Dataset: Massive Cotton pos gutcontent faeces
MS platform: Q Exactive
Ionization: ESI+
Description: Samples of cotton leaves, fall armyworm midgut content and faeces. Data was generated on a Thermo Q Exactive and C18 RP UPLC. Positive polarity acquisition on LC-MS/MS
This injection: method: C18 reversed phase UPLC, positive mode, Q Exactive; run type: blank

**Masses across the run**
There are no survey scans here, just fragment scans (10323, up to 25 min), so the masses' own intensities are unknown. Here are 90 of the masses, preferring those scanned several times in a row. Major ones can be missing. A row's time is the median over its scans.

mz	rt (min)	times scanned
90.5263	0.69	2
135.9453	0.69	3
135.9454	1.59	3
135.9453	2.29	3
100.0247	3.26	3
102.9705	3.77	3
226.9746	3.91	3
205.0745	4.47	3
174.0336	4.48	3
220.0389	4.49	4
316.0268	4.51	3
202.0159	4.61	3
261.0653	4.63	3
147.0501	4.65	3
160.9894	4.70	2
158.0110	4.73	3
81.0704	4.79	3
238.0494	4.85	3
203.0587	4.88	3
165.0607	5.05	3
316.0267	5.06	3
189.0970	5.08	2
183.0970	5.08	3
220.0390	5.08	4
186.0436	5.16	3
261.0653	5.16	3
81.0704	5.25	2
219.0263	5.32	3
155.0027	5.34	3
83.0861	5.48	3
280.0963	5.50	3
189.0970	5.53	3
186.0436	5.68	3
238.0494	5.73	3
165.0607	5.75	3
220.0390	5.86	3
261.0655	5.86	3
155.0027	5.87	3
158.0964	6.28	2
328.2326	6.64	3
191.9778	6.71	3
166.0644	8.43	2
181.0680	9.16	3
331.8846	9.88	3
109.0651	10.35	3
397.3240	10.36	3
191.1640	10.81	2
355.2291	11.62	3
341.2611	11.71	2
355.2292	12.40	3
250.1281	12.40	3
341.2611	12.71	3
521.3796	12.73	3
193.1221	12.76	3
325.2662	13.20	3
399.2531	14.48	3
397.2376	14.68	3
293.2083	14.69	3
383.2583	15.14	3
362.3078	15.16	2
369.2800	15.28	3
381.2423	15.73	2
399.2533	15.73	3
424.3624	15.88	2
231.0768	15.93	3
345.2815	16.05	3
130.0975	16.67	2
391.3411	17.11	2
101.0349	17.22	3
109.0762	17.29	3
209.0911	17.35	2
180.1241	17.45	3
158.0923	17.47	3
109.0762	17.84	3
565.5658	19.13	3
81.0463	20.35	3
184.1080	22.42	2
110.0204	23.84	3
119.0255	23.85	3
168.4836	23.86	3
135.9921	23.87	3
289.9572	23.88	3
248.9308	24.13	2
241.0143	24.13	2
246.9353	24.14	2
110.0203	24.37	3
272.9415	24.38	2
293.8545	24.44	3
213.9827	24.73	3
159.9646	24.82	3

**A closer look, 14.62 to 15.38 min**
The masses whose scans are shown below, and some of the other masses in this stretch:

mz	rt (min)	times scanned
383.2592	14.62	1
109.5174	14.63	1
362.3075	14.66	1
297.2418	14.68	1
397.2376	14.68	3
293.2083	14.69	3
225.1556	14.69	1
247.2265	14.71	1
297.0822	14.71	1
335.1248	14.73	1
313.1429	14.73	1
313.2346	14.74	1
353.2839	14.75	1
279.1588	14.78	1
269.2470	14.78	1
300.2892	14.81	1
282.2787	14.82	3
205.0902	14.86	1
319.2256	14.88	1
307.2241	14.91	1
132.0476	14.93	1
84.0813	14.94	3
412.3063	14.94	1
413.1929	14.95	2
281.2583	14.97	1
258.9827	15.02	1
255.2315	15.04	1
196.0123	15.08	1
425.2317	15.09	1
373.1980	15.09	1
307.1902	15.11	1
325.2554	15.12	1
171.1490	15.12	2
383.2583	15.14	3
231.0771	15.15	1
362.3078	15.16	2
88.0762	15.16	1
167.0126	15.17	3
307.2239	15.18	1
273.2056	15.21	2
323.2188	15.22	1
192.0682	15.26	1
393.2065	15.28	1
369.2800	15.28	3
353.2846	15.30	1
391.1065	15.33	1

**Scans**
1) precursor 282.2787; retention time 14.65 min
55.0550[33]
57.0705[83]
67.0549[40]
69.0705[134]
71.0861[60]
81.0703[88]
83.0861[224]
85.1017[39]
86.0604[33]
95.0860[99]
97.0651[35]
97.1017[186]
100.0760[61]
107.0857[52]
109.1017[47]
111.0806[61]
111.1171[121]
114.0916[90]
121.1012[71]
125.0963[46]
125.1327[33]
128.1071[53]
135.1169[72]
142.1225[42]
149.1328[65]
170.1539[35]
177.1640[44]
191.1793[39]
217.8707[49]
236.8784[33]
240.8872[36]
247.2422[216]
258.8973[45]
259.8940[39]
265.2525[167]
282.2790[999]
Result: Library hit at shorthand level: FA 18:1 amide | C18H35NO | [M+H]+.
Annotated peaks:
- 57.0705: C4H9+
- 67.0549: C5H7+
- 69.0705: C5H9+
- 71.0861: C5H11+
- 81.0703: C6H9+
- 83.0861: C6H11+
- 85.1017: C6H13+
- 86.0604: C4H8NO+
- 95.0860: C7H11+
- 97.0651: C6H9O+
- 97.1017: C7H13+
- 100.0760: C5H10NO+
- 107.0857: C8H11+
- 109.1017: C8H13+
- 111.0806: C7H11O+
- 111.1171: C8H15+
- 114.0916: C6H12NO+
- 121.1012: C9H13+
- 125.0963: C8H13O+
- 125.1327: C9H17+
- 128.1071: C7H14NO+
- 135.1169: C10H15+
- 142.1225: C8H16NO+
- 149.1328: C11H17+
- 247.2422: C18H31+ loss of H2O + NH3
- 265.2525: C18H33O+ loss of NH3
- 282.2790: precursor

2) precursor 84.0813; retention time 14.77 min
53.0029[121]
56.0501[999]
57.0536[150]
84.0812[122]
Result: Composition C5H10N+; not identified further. Estimated probability 0.91.
Annotated peaks:
- 56.0501: C3H6N+ loss of C2H4
- 84.0812: precursor
Chance of each structure for C5H9N [M+H]+:
- Pentanenitrile, CCCCC#N, p=0.19
- 2-methyl-3-methylideneazetidine, C=C1CNC1C, p=0.04
- something else, p=0.77

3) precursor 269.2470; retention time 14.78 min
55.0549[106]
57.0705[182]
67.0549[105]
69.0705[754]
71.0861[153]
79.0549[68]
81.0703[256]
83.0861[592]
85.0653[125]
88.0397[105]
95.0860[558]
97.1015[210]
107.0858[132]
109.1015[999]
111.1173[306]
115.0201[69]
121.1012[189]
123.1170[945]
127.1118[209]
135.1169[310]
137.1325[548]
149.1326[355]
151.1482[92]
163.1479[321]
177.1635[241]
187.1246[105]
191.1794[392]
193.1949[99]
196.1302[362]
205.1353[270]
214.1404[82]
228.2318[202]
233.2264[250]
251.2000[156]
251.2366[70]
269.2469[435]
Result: Ion C17H33O2+, likely [M+H]+ of C17H32O2; structure open. Estimated probability 0.85.
Annotated peaks:
- 55.0549: C4H7+
- 57.0705: C4H9+
- 67.0549: C5H7+
- 69.0705: C5H9+
- 71.0861: C5H11+
- 79.0549: C6H7+
- 81.0703: C6H9+
- 83.0861: C6H11+
- 85.0653: C5H9O+
- 95.0860: C7H11+
- 97.1015: C7H13+
- 107.0858: C8H11+
- 109.1015: C8H13+
- 111.1173: C8H15+
- 121.1012: C9H13+
- 123.1170: C9H15+
- 127.1118: C8H15O+
- 135.1169: C10H15+
- 137.1325: C10H17+
- 151.1482: C11H19+
- 191.1794: C14H23+
- 193.1949: C14H25+ loss of C3H8O2
- 233.2264: C17H29+ loss of 2 H2O
- 251.2366: C17H31O+ loss of H2O
- 269.2469: precursor
Chance of each structure for C17H32O2 [M+H]+:
- CC(O)CC1C(C)(O)CCC2C(C)(C)CCCC21C, p=0.16
- something else, p=0.84

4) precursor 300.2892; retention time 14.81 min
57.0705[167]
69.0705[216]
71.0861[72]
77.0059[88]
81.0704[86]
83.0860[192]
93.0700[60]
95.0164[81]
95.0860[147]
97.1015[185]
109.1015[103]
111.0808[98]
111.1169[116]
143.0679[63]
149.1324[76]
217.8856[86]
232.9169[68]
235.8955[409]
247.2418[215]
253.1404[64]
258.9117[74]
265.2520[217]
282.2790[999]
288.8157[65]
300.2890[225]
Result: Ion C18H38NO2+, likely [M+H]+ of C18H37NO2; structure open. Estimated probability 0.81.
Annotated peaks:
- 57.0705: C4H9+
- 69.0705: C5H9+
- 71.0861: C5H11+
- 81.0704: C6H9+
- 83.0860: C6H11+
- 93.0700: C7H9+
- 95.0860: C7H11+
- 97.1015: C7H13+
- 109.1015: C8H13+
- 111.0808: C7H11O+
- 111.1169: C8H15+
- 149.1324: C11H17+
- 247.2418: C18H31+ loss of 2 H2O + NH3
- 282.2790: C18H36NO+ loss of H2O
- 300.2890: precursor

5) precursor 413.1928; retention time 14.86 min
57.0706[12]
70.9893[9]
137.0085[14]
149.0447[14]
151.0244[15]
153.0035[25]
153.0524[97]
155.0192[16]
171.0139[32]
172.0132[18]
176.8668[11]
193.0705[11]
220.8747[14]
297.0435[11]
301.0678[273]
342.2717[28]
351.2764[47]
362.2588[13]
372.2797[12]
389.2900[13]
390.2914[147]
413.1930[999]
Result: Ion C22H30NaO6+, likely [M+Na]+ of C22H30O6; structure open.

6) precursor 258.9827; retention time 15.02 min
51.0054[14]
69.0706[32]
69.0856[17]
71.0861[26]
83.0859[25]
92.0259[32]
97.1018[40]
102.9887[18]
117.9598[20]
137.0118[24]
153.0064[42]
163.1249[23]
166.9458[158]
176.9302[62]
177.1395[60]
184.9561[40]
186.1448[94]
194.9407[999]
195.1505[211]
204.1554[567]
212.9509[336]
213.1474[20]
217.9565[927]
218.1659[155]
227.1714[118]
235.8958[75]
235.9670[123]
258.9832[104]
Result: Likely inorganic or metal-containing ion. Estimated probability 0.80.

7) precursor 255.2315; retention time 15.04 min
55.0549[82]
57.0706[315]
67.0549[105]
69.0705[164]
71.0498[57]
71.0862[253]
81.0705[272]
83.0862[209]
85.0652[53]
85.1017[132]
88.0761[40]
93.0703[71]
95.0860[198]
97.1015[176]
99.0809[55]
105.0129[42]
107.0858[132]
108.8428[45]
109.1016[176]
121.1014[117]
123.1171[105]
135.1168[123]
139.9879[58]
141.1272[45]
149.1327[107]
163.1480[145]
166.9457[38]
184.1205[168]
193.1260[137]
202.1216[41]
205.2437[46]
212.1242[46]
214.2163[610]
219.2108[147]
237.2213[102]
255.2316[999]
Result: Composition C16H31O2+; not identified further. Estimated probability 1.00.
Annotated peaks:
- 55.0549: C4H7+
- 57.0706: C4H9+
- 67.0549: C5H7+
- 69.0705: C5H9+
- 71.0498: C4H7O+
- 71.0862: C5H11+
- 81.0705: C6H9+
- 83.0862: C6H11+
- 85.0652: C5H9O+
- 85.1017: C6H13+
- 93.0703: C7H9+
- 95.0860: C7H11+
- 97.1015: C7H13+
- 99.0809: C6H11O+
- 107.0858: C8H11+
- 109.1016: C8H13+
- 121.1014: C9H13+
- 123.1171: C9H15+
- 135.1168: C10H15+
- 141.1272: C9H17O+
- 219.2108: C16H27+ loss of 2 H2O
- 237.2213: C16H29O+ loss of H2O
- 255.2316: precursor

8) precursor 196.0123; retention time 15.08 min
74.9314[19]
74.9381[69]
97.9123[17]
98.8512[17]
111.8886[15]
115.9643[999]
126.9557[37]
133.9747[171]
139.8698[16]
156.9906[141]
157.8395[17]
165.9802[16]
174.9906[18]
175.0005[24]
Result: Likely inorganic or metal-containing ion. Estimated probability 0.65.

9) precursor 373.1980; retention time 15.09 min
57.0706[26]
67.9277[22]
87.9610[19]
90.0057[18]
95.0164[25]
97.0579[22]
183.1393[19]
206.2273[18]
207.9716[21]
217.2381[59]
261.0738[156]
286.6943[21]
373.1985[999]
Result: Ion formula probably C20H30NaO5+.

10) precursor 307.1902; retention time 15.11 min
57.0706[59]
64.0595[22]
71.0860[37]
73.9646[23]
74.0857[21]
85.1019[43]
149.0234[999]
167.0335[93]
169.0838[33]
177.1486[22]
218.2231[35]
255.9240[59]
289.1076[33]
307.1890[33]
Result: Ion C18H27O4+, likely [M+H]+ of C18H26O4; structure open. Estimated probability 0.97. Class: Benzene and substituted derivatives.
Annotated peaks:
- 57.0706: C4H9+
- 85.1019: C6H13+
- 149.0234: C8H5O3+
- 167.0335: C8H7O4+
- 307.1890: precursor
Chance of each structure for C18H26O4 [M+H]+:
- Monoisodecyl phthalate, CC(C)CCCCCCCOC(=O)c1ccccc1C(=O)O, p=0.11
- something else, p=0.89

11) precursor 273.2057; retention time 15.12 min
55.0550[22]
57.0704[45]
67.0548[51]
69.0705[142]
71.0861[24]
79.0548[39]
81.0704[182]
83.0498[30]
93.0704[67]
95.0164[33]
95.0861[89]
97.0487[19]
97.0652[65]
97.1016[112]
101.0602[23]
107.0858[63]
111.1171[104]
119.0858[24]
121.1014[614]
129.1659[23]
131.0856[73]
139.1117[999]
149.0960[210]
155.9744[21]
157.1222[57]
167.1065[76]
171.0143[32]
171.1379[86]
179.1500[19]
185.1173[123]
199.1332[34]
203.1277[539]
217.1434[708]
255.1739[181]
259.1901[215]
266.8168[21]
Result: Ion C15H29O4+, likely [M+H]+ of C15H28O4; structure open. Estimated probability 0.98.
Annotated peaks:
- 57.0704: C4H9+
- 67.0548: C5H7+
- 69.0705: C5H9+
- 81.0704: C6H9+
- 93.0704: C7H9+
- 95.0861: C7H11+
- 97.0652: C6H9O+
- 97.1016: C7H13+
- 107.0858: C8H11+
- 111.1171: C8H15+
- 121.1014: C9H13+
- 131.0856: C10H11+
- 139.1117: C9H15O+
- 149.0960: C10H13O+
- 157.1222: C9H17O2+
- 171.1379: C10H19O2+
- 185.1173: C10H17O3+ loss of C5H12O
- 203.1277: C10H19O4+ loss of C5H10
- 217.1434: C11H21O4+ loss of C4H8
- 259.1901: C14H27O4+ loss of CH2
Chance of each structure for C15H28O4 [M+H]+:
- 10-O-butyl 1-O-methyl decanedioate, CCCCOC(=O)CCCCCCCCC(=O)OC, p=0.48
- something else, p=0.52

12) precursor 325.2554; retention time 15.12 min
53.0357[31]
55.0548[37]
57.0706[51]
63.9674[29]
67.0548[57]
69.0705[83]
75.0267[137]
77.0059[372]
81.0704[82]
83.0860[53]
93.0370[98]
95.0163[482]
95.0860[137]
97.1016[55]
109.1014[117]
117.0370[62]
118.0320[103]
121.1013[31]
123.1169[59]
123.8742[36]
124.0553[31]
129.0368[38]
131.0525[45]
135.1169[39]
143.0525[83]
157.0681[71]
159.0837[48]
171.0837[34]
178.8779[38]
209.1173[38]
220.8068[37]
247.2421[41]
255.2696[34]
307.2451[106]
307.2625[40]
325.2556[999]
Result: Neutral losses: H2O to 307.2451. By mass alone: 135.1169 C10H15+, 123.1169 C9H15+, 121.1013 C9H13+, 109.1014 C8H13+, 97.1016 C7H13+, 95.0860 C7H11+, 83.0860 C6H11+, 81.0704 C6H9+, 69.0705 C5H9+, 67.0548 C5H7+, 57.0706 C4H9+, 55.0548 C4H7+. No confident formula. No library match.

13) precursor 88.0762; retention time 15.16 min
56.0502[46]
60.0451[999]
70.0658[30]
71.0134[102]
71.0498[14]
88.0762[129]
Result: Ion C4H10NO+, likely [M+H]+ of C4H9NO; structure open. Estimated probability 0.78.
Annotated peaks:
- 56.0502: C3H6N+ loss of CH4O
- 60.0451: C2H6NO+ loss of C2H4
- 88.0762: precursor
Chance of each structure for C4H9NO [M+H]+:
- N-ethylacetamide, CCNC(C)=O, p=0.27
- Butyramide, CCCC(N)=O, p=0.08
- something else, p=0.65

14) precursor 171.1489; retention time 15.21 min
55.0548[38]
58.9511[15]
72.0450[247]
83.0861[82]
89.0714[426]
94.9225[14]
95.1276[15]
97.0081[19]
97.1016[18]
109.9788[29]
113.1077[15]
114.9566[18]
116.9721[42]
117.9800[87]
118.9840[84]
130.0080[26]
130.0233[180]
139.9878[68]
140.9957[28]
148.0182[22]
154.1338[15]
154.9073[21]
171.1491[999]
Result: Ion C9H19N2O+, likely [M+H]+ of C9H18N2O; structure open. Estimated probability 0.97.
Annotated peaks:
- 55.0548: C4H7+
- 72.0450: C3H6NO+ loss of C6H13N
- 83.0861: C6H11+ loss of C3H8N2O
- 89.0714: C3H9N2O+ loss of C6H10
- 97.1016: C7H13+ loss of C2H6N2O
- 171.1491: precursor
Chance of each structure for C9H18N2O [M+H]+:
- 3-Cyclohexyl-1,1-dimethylurea, CN(C)C(=O)NC1CCCCC1, p=0.16
- something else, p=0.84

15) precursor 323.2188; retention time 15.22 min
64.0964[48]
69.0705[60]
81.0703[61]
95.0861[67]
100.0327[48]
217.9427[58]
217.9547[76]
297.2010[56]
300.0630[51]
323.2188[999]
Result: Ion formula probably C17H32NaO4+. This spectrum alone may not be enough to confirm it.

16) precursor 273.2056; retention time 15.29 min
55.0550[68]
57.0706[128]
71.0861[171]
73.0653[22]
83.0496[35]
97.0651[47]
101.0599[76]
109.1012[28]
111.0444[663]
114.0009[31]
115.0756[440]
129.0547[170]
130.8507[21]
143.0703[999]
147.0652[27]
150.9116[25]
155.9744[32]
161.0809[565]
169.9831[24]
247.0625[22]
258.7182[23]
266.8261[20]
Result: Ion C15H29O4+, likely [M+H]+ of C15H28O4; structure open. Estimated probability 0.97.
Annotated peaks:
- 55.0550: C4H7+
- 57.0706: C4H9+
- 71.0861: C5H11+
- 97.0651: C6H9O+
- 101.0599: C5H9O2+
- 111.0444: C6H7O2+
- 115.0756: C6H11O2+
- 129.0547: C6H9O3+
- 143.0703: C7H11O3+
- 161.0809: C7H13O4+

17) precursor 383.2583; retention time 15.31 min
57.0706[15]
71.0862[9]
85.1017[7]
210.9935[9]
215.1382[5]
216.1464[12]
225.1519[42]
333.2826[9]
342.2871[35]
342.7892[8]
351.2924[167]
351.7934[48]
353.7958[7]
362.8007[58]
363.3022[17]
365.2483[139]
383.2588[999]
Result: Neutral losses: H2O to 365.2483. By mass alone: 71.0862 C5H11+, 57.0706 C4H9+. No confident formula. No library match.

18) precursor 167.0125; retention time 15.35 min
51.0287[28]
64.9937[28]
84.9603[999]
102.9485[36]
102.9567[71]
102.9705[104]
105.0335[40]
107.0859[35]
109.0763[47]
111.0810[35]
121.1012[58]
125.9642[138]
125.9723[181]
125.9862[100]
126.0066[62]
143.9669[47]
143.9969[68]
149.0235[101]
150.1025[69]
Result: Likely inorganic or metal-containing ion. This scan alone may not settle the call. Estimated probability 0.78.

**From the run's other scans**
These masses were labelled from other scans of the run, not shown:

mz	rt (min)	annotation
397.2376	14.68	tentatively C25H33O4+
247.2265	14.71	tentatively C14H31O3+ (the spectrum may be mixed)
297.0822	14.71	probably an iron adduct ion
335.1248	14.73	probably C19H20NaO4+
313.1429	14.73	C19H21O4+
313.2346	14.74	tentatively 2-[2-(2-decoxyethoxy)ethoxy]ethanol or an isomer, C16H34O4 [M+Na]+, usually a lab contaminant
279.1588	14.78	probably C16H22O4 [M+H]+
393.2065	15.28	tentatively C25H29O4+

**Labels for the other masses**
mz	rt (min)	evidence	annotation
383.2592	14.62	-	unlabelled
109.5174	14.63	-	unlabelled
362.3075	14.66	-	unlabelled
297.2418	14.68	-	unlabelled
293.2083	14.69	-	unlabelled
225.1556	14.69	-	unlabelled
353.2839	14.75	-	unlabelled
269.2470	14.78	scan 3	probably C17H32O2 [M+H]+
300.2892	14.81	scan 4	probably C18H37NO2 [M+H]+
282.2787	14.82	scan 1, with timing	putatively FA 18:1 amide, C18H35NO [M+H]+, usually a lab contaminant, though it may just be [M+H-H2O]+ of the molecule that gives 300.2892 (C18H37NO2)
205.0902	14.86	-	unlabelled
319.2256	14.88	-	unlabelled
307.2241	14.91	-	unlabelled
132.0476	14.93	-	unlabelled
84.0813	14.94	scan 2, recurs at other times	C5H10N+ (perhaps background, or a peak's tail)
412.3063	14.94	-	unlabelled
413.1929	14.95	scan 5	probably C22H30O6 [M+Na]+
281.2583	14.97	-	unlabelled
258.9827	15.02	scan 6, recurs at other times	probably an inorganic or metal-containing ion (perhaps background, or a peak's tail)
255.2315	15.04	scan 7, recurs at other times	C16H31O2+ (perhaps background, or a peak's tail)
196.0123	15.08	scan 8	probably an inorganic or metal-containing ion
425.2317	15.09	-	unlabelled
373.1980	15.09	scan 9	tentatively C20H30NaO5+
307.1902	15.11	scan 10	probably C18H26O4 [M+H]+
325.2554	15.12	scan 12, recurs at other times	unlabelled (perhaps background, or a peak's tail)
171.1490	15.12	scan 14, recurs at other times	probably C9H18N2O [M+H]+ (perhaps background, or a peak's tail)
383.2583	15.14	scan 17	unlabelled
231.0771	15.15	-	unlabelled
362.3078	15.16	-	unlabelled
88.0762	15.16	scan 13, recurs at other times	probably C4H9NO [M+H]+ (perhaps background, or a peak's tail)
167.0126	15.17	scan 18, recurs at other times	probably an inorganic or metal-containing ion (perhaps background, or a peak's tail)
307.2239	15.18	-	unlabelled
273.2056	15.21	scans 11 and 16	probably C15H28O4 [M+H]+
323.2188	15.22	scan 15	tentatively C17H32NaO4+
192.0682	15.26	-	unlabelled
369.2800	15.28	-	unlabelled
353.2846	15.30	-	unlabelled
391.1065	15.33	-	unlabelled